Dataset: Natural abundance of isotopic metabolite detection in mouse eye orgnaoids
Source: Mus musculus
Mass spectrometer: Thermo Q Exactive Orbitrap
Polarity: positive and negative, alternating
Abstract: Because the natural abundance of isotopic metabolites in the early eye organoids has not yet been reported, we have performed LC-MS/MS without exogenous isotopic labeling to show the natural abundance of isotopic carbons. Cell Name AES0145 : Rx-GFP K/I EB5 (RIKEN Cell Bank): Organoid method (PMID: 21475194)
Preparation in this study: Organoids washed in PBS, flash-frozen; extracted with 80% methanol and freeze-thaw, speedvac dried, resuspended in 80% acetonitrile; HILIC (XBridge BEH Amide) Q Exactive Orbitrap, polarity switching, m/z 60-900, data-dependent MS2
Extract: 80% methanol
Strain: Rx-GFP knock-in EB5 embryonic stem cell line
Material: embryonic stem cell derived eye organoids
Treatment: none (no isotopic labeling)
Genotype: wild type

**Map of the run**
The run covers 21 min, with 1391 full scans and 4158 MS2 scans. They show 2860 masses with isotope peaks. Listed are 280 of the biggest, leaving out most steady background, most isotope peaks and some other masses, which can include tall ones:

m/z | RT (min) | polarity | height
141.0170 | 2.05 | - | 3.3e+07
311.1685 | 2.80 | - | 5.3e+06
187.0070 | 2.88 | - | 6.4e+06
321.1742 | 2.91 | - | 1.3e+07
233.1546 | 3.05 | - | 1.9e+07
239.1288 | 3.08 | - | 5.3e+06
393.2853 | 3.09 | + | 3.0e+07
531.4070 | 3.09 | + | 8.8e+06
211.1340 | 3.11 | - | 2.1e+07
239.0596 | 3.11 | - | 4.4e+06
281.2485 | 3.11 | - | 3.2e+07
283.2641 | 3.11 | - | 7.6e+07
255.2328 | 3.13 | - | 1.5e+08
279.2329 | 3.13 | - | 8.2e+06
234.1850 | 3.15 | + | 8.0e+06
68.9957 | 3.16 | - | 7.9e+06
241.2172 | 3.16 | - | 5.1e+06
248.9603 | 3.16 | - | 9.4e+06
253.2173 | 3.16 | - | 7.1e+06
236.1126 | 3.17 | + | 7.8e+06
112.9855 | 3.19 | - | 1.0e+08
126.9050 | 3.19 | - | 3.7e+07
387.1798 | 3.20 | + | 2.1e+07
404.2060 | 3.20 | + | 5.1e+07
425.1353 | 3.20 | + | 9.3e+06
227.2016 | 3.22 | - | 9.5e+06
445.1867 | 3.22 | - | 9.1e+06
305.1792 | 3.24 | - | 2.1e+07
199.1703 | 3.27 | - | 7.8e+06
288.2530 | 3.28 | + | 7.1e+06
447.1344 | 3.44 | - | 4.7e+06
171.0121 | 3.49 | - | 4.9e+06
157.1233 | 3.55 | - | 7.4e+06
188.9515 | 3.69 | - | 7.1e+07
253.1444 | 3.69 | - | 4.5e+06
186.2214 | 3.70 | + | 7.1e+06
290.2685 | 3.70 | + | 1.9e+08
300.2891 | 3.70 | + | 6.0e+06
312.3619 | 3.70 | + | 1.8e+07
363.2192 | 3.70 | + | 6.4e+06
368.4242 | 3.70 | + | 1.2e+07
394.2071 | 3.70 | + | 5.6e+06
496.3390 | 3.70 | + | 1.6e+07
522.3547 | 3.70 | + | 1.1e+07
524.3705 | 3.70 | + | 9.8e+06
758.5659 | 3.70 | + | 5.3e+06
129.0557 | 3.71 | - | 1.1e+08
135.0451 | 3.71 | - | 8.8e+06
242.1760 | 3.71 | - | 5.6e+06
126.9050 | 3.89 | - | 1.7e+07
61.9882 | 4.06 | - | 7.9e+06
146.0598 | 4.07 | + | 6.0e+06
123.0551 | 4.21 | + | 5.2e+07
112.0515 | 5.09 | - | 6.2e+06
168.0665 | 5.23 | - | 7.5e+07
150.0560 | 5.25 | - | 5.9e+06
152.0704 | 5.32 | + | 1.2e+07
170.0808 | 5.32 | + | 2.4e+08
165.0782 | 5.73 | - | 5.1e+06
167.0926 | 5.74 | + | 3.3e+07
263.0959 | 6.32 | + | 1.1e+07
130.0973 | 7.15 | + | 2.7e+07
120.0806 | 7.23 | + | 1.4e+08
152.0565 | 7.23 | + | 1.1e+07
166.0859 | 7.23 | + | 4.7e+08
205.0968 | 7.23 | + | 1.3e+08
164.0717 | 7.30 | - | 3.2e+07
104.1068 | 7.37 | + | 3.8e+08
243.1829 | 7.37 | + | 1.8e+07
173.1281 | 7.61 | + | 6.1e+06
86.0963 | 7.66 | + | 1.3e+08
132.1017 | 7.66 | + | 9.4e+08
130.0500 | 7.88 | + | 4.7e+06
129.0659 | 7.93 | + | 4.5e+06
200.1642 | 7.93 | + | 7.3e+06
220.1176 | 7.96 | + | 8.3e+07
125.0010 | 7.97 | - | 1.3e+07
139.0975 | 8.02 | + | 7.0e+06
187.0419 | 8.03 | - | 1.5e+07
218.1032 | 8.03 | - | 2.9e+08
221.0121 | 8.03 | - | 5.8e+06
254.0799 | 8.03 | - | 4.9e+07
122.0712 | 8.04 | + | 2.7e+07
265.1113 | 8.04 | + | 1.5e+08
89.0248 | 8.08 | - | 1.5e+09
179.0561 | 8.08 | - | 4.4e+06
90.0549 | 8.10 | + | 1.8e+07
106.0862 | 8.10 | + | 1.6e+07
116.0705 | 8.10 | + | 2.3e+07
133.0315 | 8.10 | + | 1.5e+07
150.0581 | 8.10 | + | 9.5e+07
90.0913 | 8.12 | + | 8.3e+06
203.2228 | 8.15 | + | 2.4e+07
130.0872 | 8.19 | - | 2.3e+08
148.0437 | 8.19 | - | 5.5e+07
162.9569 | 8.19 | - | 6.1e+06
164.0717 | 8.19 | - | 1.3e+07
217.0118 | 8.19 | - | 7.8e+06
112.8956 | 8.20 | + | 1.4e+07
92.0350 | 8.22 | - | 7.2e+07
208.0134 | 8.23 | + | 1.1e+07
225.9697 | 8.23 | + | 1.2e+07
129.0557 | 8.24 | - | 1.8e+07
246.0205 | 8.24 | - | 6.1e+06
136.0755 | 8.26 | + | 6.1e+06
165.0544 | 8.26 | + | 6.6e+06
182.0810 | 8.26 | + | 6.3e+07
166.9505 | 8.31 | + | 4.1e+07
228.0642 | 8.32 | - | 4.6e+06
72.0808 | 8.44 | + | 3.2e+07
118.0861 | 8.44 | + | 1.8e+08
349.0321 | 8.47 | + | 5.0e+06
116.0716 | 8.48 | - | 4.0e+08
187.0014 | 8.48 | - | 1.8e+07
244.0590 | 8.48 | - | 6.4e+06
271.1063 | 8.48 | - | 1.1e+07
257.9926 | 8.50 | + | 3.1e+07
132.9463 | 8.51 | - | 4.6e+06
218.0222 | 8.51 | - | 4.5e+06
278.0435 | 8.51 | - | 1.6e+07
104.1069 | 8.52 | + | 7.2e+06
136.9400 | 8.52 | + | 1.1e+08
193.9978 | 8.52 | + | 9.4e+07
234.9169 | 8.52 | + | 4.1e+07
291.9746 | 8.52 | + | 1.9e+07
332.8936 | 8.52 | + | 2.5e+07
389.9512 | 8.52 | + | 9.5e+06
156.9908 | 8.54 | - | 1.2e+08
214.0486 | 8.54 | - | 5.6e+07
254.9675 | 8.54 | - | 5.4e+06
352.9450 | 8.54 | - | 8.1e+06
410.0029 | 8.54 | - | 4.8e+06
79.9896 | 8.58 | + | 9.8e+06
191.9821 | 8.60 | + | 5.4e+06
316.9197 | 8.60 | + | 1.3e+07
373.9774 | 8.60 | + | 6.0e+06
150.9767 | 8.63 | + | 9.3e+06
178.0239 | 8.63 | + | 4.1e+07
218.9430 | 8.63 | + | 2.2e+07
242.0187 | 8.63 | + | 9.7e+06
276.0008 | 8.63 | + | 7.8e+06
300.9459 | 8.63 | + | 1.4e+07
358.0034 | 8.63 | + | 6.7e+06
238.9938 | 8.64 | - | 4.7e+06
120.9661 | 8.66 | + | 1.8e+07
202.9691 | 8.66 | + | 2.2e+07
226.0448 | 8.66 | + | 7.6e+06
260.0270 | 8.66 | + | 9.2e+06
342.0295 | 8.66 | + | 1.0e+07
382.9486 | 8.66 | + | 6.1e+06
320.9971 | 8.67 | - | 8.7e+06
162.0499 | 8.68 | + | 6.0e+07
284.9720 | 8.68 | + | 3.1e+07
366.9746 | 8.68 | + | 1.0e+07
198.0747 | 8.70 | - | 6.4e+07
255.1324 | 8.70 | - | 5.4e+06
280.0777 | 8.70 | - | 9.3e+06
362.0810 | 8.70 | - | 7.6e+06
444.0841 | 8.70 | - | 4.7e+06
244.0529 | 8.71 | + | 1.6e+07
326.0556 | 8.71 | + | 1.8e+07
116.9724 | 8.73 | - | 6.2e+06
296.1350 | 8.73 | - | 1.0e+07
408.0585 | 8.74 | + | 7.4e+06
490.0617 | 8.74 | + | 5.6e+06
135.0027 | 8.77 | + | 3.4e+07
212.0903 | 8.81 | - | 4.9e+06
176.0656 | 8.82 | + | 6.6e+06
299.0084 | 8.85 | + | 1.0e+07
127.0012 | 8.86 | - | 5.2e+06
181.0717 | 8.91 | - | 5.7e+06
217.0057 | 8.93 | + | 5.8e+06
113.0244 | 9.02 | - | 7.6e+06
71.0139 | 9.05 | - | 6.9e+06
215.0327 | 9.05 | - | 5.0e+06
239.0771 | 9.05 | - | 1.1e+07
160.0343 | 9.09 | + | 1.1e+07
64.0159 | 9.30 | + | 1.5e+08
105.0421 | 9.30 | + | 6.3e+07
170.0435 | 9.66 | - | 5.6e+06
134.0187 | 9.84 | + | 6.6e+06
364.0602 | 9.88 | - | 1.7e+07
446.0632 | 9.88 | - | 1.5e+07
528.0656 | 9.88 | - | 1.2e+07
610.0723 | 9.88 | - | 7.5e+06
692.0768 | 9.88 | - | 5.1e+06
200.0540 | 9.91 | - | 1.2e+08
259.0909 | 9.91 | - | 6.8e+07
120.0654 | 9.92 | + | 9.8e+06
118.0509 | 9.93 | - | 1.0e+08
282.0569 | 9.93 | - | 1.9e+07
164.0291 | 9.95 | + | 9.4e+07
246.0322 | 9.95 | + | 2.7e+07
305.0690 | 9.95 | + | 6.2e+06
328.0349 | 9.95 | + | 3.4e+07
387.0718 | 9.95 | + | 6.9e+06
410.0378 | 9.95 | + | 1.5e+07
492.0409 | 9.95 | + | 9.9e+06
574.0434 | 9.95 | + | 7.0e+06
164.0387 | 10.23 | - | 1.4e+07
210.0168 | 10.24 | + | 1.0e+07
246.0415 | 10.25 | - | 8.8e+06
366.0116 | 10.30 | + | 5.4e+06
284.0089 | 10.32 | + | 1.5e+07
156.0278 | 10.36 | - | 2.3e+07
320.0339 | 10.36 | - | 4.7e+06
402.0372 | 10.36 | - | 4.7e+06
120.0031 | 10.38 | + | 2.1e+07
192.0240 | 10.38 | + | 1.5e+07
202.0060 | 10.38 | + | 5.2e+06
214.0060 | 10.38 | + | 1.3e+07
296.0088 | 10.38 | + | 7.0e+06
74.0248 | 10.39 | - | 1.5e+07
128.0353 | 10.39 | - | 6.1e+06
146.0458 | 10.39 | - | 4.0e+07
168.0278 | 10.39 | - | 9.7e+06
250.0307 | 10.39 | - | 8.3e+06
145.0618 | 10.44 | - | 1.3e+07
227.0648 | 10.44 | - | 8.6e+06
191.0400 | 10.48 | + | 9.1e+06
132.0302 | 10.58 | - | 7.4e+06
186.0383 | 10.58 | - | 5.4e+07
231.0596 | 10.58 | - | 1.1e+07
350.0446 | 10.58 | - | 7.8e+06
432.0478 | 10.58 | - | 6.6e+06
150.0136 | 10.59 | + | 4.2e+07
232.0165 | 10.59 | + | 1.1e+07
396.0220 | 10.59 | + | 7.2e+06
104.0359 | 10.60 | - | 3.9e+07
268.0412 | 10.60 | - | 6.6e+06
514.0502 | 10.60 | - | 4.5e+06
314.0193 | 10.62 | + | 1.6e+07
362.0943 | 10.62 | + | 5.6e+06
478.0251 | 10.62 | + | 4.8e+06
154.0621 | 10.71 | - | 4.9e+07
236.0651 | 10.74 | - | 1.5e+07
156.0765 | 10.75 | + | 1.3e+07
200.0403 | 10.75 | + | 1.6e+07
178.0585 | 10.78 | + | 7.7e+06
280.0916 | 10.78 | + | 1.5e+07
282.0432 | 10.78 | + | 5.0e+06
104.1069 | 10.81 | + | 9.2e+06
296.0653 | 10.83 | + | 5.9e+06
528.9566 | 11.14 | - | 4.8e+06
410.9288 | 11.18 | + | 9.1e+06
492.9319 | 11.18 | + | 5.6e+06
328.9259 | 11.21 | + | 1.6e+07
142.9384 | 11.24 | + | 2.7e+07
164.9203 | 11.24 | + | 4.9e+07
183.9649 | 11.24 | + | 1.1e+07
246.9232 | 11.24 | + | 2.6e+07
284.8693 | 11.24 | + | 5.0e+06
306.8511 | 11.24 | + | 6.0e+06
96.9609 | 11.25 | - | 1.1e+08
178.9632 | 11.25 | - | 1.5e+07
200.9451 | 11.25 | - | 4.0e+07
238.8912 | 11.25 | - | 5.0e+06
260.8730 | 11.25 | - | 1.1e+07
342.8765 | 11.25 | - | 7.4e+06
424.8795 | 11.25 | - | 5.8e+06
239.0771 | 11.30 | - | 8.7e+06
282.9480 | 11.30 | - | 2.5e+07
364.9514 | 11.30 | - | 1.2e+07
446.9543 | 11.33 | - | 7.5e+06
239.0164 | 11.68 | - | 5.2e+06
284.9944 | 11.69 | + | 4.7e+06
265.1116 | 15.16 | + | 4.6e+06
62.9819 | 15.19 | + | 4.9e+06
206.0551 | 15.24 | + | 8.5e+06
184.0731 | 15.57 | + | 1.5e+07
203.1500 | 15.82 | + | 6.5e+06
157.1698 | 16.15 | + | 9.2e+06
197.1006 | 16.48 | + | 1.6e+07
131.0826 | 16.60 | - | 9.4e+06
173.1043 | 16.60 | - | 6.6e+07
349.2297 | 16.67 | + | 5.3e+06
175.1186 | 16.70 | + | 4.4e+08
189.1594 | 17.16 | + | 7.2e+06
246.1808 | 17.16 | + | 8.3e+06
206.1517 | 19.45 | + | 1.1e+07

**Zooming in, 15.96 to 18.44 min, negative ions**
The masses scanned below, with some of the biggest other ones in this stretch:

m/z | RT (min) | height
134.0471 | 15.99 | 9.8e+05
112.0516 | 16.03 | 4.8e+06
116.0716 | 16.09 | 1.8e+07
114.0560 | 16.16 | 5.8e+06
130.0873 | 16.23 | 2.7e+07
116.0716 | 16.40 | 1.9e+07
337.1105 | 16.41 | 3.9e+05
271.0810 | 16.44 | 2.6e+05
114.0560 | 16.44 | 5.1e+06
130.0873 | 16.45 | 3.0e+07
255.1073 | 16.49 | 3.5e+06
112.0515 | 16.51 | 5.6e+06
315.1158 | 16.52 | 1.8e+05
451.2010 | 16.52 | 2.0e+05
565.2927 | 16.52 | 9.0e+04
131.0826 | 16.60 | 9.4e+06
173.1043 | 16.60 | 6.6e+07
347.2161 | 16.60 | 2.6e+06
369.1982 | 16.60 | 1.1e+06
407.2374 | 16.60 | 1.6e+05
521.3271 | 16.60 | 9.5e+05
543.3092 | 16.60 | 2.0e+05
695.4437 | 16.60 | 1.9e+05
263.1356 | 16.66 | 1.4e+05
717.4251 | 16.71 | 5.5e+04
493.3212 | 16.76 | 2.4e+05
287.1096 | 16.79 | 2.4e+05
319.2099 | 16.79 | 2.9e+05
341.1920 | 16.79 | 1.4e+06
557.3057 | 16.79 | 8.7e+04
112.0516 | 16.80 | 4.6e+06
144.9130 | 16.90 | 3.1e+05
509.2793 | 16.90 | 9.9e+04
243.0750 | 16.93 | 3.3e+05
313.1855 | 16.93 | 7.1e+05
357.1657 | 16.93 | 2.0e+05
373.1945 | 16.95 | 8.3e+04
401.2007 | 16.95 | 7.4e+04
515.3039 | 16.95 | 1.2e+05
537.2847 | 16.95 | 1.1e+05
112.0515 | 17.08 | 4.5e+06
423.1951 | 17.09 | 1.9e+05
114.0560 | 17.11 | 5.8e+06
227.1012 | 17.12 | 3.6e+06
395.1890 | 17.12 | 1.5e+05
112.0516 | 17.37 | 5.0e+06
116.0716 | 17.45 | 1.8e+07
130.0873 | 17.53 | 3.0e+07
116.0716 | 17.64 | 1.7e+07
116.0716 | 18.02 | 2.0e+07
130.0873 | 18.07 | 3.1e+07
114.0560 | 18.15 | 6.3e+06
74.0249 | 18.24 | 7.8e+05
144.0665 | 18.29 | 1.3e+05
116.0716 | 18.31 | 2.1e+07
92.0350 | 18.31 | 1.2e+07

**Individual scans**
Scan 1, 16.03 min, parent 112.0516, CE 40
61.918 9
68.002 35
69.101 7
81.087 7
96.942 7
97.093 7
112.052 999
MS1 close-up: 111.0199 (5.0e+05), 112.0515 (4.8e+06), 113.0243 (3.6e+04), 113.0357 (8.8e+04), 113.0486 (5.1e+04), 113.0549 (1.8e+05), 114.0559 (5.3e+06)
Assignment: Best ion formula, uncertain: C4H6N3O-.

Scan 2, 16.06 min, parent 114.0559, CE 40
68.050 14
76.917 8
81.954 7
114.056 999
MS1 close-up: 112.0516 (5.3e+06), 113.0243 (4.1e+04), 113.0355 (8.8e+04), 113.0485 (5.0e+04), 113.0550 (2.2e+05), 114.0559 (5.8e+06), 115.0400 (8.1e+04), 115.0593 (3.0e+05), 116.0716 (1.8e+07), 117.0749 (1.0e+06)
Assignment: The ion is C5H8NO2-.

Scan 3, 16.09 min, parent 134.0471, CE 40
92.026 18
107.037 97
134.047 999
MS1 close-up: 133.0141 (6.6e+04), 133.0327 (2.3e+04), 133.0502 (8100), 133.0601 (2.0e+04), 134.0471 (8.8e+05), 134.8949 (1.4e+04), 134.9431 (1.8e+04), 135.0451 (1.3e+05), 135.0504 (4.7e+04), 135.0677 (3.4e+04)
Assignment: The ion is C5H4N5-.
Peak formulas, by exact mass:
- 134.047 = C5H4N5- (precursor)
- 107.037 = C4H3N4- loss of HCN
- 92.026 = C4H2N3- loss of CH2N2

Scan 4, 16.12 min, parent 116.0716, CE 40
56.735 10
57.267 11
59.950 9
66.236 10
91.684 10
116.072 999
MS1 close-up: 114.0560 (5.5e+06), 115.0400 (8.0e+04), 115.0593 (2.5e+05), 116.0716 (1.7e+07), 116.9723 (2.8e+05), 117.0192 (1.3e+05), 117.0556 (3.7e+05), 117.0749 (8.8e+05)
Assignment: The ion is C5H10NO2-. A better scan would help confirm this.

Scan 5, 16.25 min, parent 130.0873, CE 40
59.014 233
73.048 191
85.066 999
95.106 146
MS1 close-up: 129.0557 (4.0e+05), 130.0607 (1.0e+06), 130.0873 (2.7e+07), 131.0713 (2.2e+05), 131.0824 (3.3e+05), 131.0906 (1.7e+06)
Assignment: The ion is C6H12NO2-.
Peak formulas, by exact mass:
- 85.066 = C5H9O- loss of CH3NO
- 59.014 = C2H3O2- loss of C4H9N

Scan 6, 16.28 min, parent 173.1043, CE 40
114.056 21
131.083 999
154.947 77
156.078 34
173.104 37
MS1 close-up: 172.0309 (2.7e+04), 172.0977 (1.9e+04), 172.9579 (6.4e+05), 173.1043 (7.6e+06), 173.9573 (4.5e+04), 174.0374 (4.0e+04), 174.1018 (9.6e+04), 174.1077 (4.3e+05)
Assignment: Arginine, NC(N)=NCCCC(N)C(=O)O; C6H14N4O2, [M-H]-. No standard was run. Likely class: Carboxylic acids and derivatives.
Structure candidates for C6H14N4O2 [M-H]-, most likely first:
- 0.92 Arginine, NC(N)=NCCCC(N)C(=O)O
- 0.08 other
Peak formulas, by exact mass:
- 173.104 = C6H13N4O2- (precursor)
- 131.083 = C5H11N2O2- loss of CH2N2

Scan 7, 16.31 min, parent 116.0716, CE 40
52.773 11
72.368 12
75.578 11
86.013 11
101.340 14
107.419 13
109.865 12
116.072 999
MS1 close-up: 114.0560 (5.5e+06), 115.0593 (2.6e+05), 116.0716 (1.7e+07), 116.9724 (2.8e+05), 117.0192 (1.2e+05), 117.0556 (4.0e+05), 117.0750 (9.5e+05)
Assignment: The ion is C5H10NO2-. A better scan would help confirm this.

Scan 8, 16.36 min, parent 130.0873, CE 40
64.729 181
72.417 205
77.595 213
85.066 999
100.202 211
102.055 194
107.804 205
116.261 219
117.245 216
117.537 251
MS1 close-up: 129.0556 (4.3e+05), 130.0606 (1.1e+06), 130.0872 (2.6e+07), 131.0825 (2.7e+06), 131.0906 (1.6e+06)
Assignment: The ion is C6H12NO2-. A better scan would help confirm this. Some main peaks are unassigned, so the spectrum may be mixed.

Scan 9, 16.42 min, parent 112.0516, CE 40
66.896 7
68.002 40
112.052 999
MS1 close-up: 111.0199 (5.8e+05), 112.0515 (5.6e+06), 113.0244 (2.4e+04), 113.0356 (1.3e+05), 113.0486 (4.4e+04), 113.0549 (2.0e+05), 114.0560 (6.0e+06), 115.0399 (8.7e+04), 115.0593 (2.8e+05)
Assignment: The ion is C4H6N3O-. A better scan would help confirm this.
Peak formulas, by exact mass:
- 112.052 = C4H6N3O- (precursor)
- 68.002 = C2N2O-•

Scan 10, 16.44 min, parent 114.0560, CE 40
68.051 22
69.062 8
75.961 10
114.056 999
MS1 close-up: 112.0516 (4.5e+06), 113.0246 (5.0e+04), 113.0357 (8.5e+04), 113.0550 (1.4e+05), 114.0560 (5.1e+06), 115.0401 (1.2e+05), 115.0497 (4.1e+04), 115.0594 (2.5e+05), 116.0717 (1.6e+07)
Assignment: The ion is C5H8NO2-.
Peak formulas, by exact mass:
- 114.056 = C5H8NO2- (precursor)
- 68.051 = C4H6N- loss of CH2O2

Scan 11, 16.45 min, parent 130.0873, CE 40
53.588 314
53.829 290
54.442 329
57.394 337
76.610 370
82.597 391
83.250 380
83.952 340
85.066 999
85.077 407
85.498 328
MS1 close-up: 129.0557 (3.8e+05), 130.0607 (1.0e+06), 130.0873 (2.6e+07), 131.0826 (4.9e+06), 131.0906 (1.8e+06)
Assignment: The ion is C6H12NO2-. Some main peaks are unassigned, so the spectrum may be mixed.

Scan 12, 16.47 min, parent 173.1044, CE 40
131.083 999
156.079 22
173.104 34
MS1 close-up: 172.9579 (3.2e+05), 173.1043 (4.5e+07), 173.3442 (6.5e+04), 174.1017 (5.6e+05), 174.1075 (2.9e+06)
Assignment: Arginine, NC(N)=NCCCC(N)C(=O)O; C6H14N4O2, [M-H]-. No standard was run. Likely class: Carboxylic acids and derivatives.
Structure candidates for C6H14N4O2 [M-H]-, most likely first:
- 0.92 Arginine, NC(N)=NCCCC(N)C(=O)O
- 0.08 other
Peak formulas, by exact mass:
- 173.104 = C6H13N4O2- (precursor)
- 131.083 = C5H11N2O2- loss of CH2N2

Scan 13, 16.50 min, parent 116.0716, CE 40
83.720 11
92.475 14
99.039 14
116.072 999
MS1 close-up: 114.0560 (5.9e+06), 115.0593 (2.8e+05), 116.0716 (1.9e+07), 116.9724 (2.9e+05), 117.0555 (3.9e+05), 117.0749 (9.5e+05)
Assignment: The ion is C5H10NO2-. A better scan would help confirm this.

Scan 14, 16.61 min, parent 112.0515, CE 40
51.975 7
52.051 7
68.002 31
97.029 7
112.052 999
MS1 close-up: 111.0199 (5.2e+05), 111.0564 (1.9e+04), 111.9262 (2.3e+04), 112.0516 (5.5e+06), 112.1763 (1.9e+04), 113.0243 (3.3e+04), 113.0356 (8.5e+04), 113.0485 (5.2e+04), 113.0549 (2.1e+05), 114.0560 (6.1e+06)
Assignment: The ion is C4H6N3O-.
Peak formulas, by exact mass:
- 112.052 = C4H6N3O- (precursor)
- 68.002 = C2N2O-•

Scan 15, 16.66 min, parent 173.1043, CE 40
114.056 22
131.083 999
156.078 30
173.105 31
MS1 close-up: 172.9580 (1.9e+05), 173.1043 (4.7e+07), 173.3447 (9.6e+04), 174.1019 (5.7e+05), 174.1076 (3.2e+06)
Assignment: Arginine, NC(N)=NCCCC(N)C(=O)O; C6H14N4O2, [M-H]-. No standard was run. Likely class: Carboxylic acids and derivatives.
Structure candidates for C6H14N4O2 [M-H]-, most likely first:
- 0.92 Arginine, NC(N)=NCCCC(N)C(=O)O
- 0.08 other
Peak formulas, by exact mass:
- 173.105 = C6H13N4O2- (precursor)
- 131.083 = C5H11N2O2- loss of CH2N2

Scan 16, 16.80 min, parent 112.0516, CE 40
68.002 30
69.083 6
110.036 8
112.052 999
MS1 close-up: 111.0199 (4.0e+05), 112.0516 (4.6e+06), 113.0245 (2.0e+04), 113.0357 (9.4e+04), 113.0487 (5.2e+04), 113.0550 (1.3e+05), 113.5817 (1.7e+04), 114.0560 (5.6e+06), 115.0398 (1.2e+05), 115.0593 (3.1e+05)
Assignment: The ion is C4H6N3O-.
Peak formulas, by exact mass:
- 112.052 = C4H6N3O- (precursor)
- 68.002 = C2N2O-•

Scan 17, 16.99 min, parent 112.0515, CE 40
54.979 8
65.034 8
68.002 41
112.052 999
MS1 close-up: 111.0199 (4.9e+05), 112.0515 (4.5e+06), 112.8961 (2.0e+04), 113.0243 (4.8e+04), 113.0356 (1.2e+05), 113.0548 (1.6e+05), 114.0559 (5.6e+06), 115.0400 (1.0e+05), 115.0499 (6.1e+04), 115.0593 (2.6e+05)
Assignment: The ion is C4H6N3O-.
Peak formulas, by exact mass:
- 112.052 = C4H6N3O- (precursor)
- 68.002 = C2N2O-•

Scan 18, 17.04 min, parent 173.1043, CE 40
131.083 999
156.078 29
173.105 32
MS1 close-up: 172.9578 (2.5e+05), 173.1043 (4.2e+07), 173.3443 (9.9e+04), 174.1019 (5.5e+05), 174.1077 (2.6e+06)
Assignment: Arginine, NC(N)=NCCCC(N)C(=O)O; C6H14N4O2, [M-H]-. No standard was run. Likely class: Carboxylic acids and derivatives.
Structure candidates for C6H14N4O2 [M-H]-, most likely first:
- 0.92 Arginine, NC(N)=NCCCC(N)C(=O)O
- 0.08 other
Peak formulas, by exact mass:
- 173.105 = C6H13N4O2- (precursor)
- 131.083 = C5H11N2O2- loss of CH2N2

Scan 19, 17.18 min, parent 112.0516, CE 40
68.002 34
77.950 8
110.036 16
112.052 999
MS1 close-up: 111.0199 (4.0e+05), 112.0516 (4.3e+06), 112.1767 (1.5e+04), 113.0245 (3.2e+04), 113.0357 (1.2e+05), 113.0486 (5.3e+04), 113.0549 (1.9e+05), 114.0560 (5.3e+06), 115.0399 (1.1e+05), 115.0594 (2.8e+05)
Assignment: The ion is C4H6N3O-.
Peak formulas, by exact mass:
- 112.052 = C4H6N3O- (precursor)
- 68.002 = C2N2O-•

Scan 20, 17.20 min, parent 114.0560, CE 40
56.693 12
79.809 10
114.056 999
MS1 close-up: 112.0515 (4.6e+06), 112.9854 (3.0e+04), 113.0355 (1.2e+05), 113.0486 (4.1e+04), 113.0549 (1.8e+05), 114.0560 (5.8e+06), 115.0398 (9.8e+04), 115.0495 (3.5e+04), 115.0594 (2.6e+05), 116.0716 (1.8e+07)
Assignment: Best ion formula, uncertain: C5H8NO2-. A better scan would help confirm this.

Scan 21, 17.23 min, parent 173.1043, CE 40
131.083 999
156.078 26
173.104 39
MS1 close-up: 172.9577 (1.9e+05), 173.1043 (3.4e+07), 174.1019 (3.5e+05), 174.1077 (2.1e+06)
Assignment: Arginine, NC(N)=NCCCC(N)C(=O)O; C6H14N4O2, [M-H]-. No standard was run. Likely class: Carboxylic acids and derivatives.
Structure candidates for C6H14N4O2 [M-H]-, most likely first:
- 0.92 Arginine, NC(N)=NCCCC(N)C(=O)O
- 0.08 other
Peak formulas, by exact mass:
- 173.104 = C6H13N4O2- (precursor)
- 131.083 = C5H11N2O2- loss of CH2N2

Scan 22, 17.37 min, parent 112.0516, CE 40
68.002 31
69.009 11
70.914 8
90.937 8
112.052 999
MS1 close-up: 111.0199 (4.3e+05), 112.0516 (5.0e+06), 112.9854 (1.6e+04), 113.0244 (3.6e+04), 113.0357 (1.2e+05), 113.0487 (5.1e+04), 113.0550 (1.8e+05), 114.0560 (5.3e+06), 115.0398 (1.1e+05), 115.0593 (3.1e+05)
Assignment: The ion is C4H6N3O-.
Peak formulas, by exact mass:
- 112.052 = C4H6N3O- (precursor)
- 69.009 = C2HN2O- loss of C2H5N
- 68.002 = C2N2O-•

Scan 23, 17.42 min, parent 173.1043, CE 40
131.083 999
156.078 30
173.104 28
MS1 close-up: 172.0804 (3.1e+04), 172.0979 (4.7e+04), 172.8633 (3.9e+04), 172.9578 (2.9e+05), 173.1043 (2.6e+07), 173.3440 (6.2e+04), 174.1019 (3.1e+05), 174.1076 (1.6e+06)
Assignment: Arginine, NC(N)=NCCCC(N)C(=O)O; C6H14N4O2, [M-H]-. No standard was run. Likely class: Carboxylic acids and derivatives.
Structure candidates for C6H14N4O2 [M-H]-, most likely first:
- 0.92 Arginine, NC(N)=NCCCC(N)C(=O)O
- 0.08 other
Peak formulas, by exact mass:
- 173.104 = C6H13N4O2- (precursor)
- 131.083 = C5H11N2O2- loss of CH2N2

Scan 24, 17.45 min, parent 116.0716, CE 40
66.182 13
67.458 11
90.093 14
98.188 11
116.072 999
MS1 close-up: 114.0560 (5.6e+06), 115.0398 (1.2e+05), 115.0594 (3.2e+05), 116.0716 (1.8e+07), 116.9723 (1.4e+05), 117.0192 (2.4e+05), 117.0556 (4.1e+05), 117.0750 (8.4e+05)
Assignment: The ion is C5H10NO2-. A better scan would help confirm this.

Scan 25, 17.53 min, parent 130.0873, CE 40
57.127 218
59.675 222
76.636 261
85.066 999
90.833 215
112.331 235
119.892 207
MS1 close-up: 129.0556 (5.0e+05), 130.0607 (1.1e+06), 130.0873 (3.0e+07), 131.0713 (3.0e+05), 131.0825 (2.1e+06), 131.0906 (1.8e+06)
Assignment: The ion is C6H12NO2-. A better scan would help confirm this. Some main peaks are unassigned, so the spectrum may be mixed.

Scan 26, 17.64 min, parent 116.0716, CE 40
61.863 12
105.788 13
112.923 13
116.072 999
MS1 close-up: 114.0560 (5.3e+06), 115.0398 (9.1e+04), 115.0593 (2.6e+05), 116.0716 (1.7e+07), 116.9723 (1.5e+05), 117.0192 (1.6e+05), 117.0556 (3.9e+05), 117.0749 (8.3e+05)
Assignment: The ion is C5H10NO2-. A better scan would help confirm this.

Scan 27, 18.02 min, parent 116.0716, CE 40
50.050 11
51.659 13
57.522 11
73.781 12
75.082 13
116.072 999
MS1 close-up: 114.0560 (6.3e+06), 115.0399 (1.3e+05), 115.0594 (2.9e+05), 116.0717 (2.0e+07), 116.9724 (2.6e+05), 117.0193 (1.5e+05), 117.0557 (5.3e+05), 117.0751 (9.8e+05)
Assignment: Best ion formula, uncertain: C5H10NO2-. A better scan would help confirm this.

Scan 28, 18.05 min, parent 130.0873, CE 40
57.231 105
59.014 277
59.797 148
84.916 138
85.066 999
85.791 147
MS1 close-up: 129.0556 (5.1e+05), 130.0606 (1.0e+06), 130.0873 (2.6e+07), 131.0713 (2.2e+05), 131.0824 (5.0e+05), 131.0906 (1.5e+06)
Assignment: The ion is C6H12NO2-.
Peak formulas, by exact mass:
- 85.066 = C5H9O- loss of CH3NO
- 59.014 = C2H3O2- loss of C4H9N

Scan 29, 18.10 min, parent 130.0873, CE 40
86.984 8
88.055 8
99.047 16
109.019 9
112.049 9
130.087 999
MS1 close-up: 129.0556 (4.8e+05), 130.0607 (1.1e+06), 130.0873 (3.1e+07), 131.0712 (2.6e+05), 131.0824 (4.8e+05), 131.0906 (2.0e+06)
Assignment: The ion is C6H12NO2-.

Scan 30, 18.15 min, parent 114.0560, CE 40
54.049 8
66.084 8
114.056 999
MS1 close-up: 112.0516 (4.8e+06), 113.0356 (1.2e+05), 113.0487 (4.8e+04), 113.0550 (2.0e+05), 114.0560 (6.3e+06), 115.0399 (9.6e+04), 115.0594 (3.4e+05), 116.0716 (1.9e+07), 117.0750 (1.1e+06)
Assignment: The ion is C5H8NO2-. A better scan would help confirm this.

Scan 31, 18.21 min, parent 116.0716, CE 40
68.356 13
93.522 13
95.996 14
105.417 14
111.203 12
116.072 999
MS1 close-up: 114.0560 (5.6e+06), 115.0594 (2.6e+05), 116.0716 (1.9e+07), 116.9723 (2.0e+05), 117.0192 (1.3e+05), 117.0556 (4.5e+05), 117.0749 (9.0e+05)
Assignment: Best ion formula, uncertain: C5H10NO2-. A better scan would help confirm this.

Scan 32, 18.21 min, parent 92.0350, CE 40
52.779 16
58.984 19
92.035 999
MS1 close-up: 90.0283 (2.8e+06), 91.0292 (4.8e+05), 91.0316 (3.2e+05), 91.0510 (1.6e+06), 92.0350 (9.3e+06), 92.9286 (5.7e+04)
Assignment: Best ion formula, uncertain: C2H6NO3-. A better scan would help confirm this.

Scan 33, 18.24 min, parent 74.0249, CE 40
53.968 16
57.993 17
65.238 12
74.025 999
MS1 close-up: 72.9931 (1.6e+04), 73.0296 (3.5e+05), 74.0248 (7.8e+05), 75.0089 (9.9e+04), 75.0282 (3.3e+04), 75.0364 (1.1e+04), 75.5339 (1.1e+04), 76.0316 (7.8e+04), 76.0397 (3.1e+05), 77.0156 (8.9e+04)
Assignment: Best ion formula, uncertain: C2H4NO2-. Another ion of the same compound would help confirm this.

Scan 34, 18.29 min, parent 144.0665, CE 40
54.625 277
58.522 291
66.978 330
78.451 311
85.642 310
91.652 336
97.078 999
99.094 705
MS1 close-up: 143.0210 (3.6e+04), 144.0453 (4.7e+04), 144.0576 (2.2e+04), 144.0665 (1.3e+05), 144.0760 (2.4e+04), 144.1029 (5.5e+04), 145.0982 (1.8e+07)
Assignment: The ion is C6H10NO3-. Some main peaks are unassigned, so the spectrum may be mixed. The spectrum may be mixed.

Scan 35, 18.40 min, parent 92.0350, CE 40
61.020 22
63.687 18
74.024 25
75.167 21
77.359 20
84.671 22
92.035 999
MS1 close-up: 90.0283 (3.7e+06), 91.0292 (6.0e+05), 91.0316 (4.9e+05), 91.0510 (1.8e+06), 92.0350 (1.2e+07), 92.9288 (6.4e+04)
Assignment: Best ion formula, uncertain: C2H6NO3-. A better scan would help confirm this.

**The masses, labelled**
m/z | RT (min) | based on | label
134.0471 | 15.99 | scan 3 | C5H4N5-
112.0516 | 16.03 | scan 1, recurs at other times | tentatively C4H6N3O- (perhaps background, or a peak's tail)
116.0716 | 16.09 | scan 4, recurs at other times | probably C5H10NO2- (perhaps background, or a peak's tail)
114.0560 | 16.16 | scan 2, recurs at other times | probably C5H8NO2- (perhaps background, or a peak's tail)
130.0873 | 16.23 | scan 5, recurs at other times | C6H12NO2- (perhaps background, or a peak's tail)
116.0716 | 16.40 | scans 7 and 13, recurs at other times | probably C5H10NO2- (perhaps background, or a peak's tail)
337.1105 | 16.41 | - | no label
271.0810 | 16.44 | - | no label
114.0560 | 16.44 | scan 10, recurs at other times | C5H8NO2- (perhaps background, or a peak's tail)
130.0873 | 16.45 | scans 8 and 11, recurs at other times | probably C6H12NO2- (the spectrum may be mixed) (perhaps background, or a peak's tail)
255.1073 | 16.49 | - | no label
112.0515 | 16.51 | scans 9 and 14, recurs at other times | probably C4H6N3O- (perhaps background, or a peak's tail)
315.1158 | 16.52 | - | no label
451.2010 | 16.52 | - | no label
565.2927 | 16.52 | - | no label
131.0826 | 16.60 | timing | probably an in-source fragment of the molecule that gives 173.1043 (Arginine)
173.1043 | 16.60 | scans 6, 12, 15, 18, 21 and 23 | Arginine, C6H14N4O2 [M-H]-
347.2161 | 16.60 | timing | probably [2M-H]- of the molecule that gives 173.1043 (Arginine)
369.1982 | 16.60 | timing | probably [2M+Na-2H]- of the molecule that gives 173.1043 (Arginine)
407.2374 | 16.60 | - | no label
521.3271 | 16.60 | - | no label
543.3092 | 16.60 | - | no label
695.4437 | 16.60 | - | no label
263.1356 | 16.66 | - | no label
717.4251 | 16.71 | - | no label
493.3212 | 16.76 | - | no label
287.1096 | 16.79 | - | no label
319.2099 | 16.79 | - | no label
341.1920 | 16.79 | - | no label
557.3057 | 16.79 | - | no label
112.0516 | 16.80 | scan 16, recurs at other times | C4H6N3O- (perhaps background, or a peak's tail)
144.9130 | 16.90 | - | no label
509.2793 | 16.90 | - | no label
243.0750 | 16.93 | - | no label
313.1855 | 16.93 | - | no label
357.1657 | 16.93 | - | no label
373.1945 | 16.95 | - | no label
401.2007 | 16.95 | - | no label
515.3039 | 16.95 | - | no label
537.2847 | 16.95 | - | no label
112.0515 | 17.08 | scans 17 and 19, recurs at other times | C4H6N3O- (perhaps background, or a peak's tail)
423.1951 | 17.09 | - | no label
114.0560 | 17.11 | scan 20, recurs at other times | tentatively C5H8NO2- (perhaps background, or a peak's tail)
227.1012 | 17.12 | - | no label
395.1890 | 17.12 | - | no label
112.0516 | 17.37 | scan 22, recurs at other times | C4H6N3O- (perhaps background, or a peak's tail)
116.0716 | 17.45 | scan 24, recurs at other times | probably C5H10NO2- (perhaps background, or a peak's tail)
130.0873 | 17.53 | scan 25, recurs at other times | probably C6H12NO2- (the spectrum may be mixed) (perhaps background, or a peak's tail)
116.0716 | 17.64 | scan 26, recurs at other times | probably C5H10NO2- (perhaps background, or a peak's tail)
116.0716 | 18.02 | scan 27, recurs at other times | tentatively C5H10NO2- (perhaps background, or a peak's tail)
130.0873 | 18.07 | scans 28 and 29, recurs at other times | C6H12NO2- (perhaps background, or a peak's tail)
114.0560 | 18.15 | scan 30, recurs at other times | probably C5H8NO2- (perhaps background, or a peak's tail)
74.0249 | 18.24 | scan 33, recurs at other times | tentatively C2H4NO2- (perhaps background, or a peak's tail)
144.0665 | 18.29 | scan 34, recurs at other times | probably C6H10NO3- (the spectrum may be mixed) (perhaps background, or a peak's tail)
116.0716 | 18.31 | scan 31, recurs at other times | tentatively C5H10NO2- (perhaps background, or a peak's tail)
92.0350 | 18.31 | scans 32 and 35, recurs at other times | tentatively C2H6NO3- (perhaps background, or a peak's tail)

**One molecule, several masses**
- At 16.60 min, 4 masses probably come from one molecule, Arginine (C6H14N4O2): 173.1043 [M-H]-, 347.2161 [2M-H]-, 369.1982 [2M+Na-2H]- and 131.0826 fragment.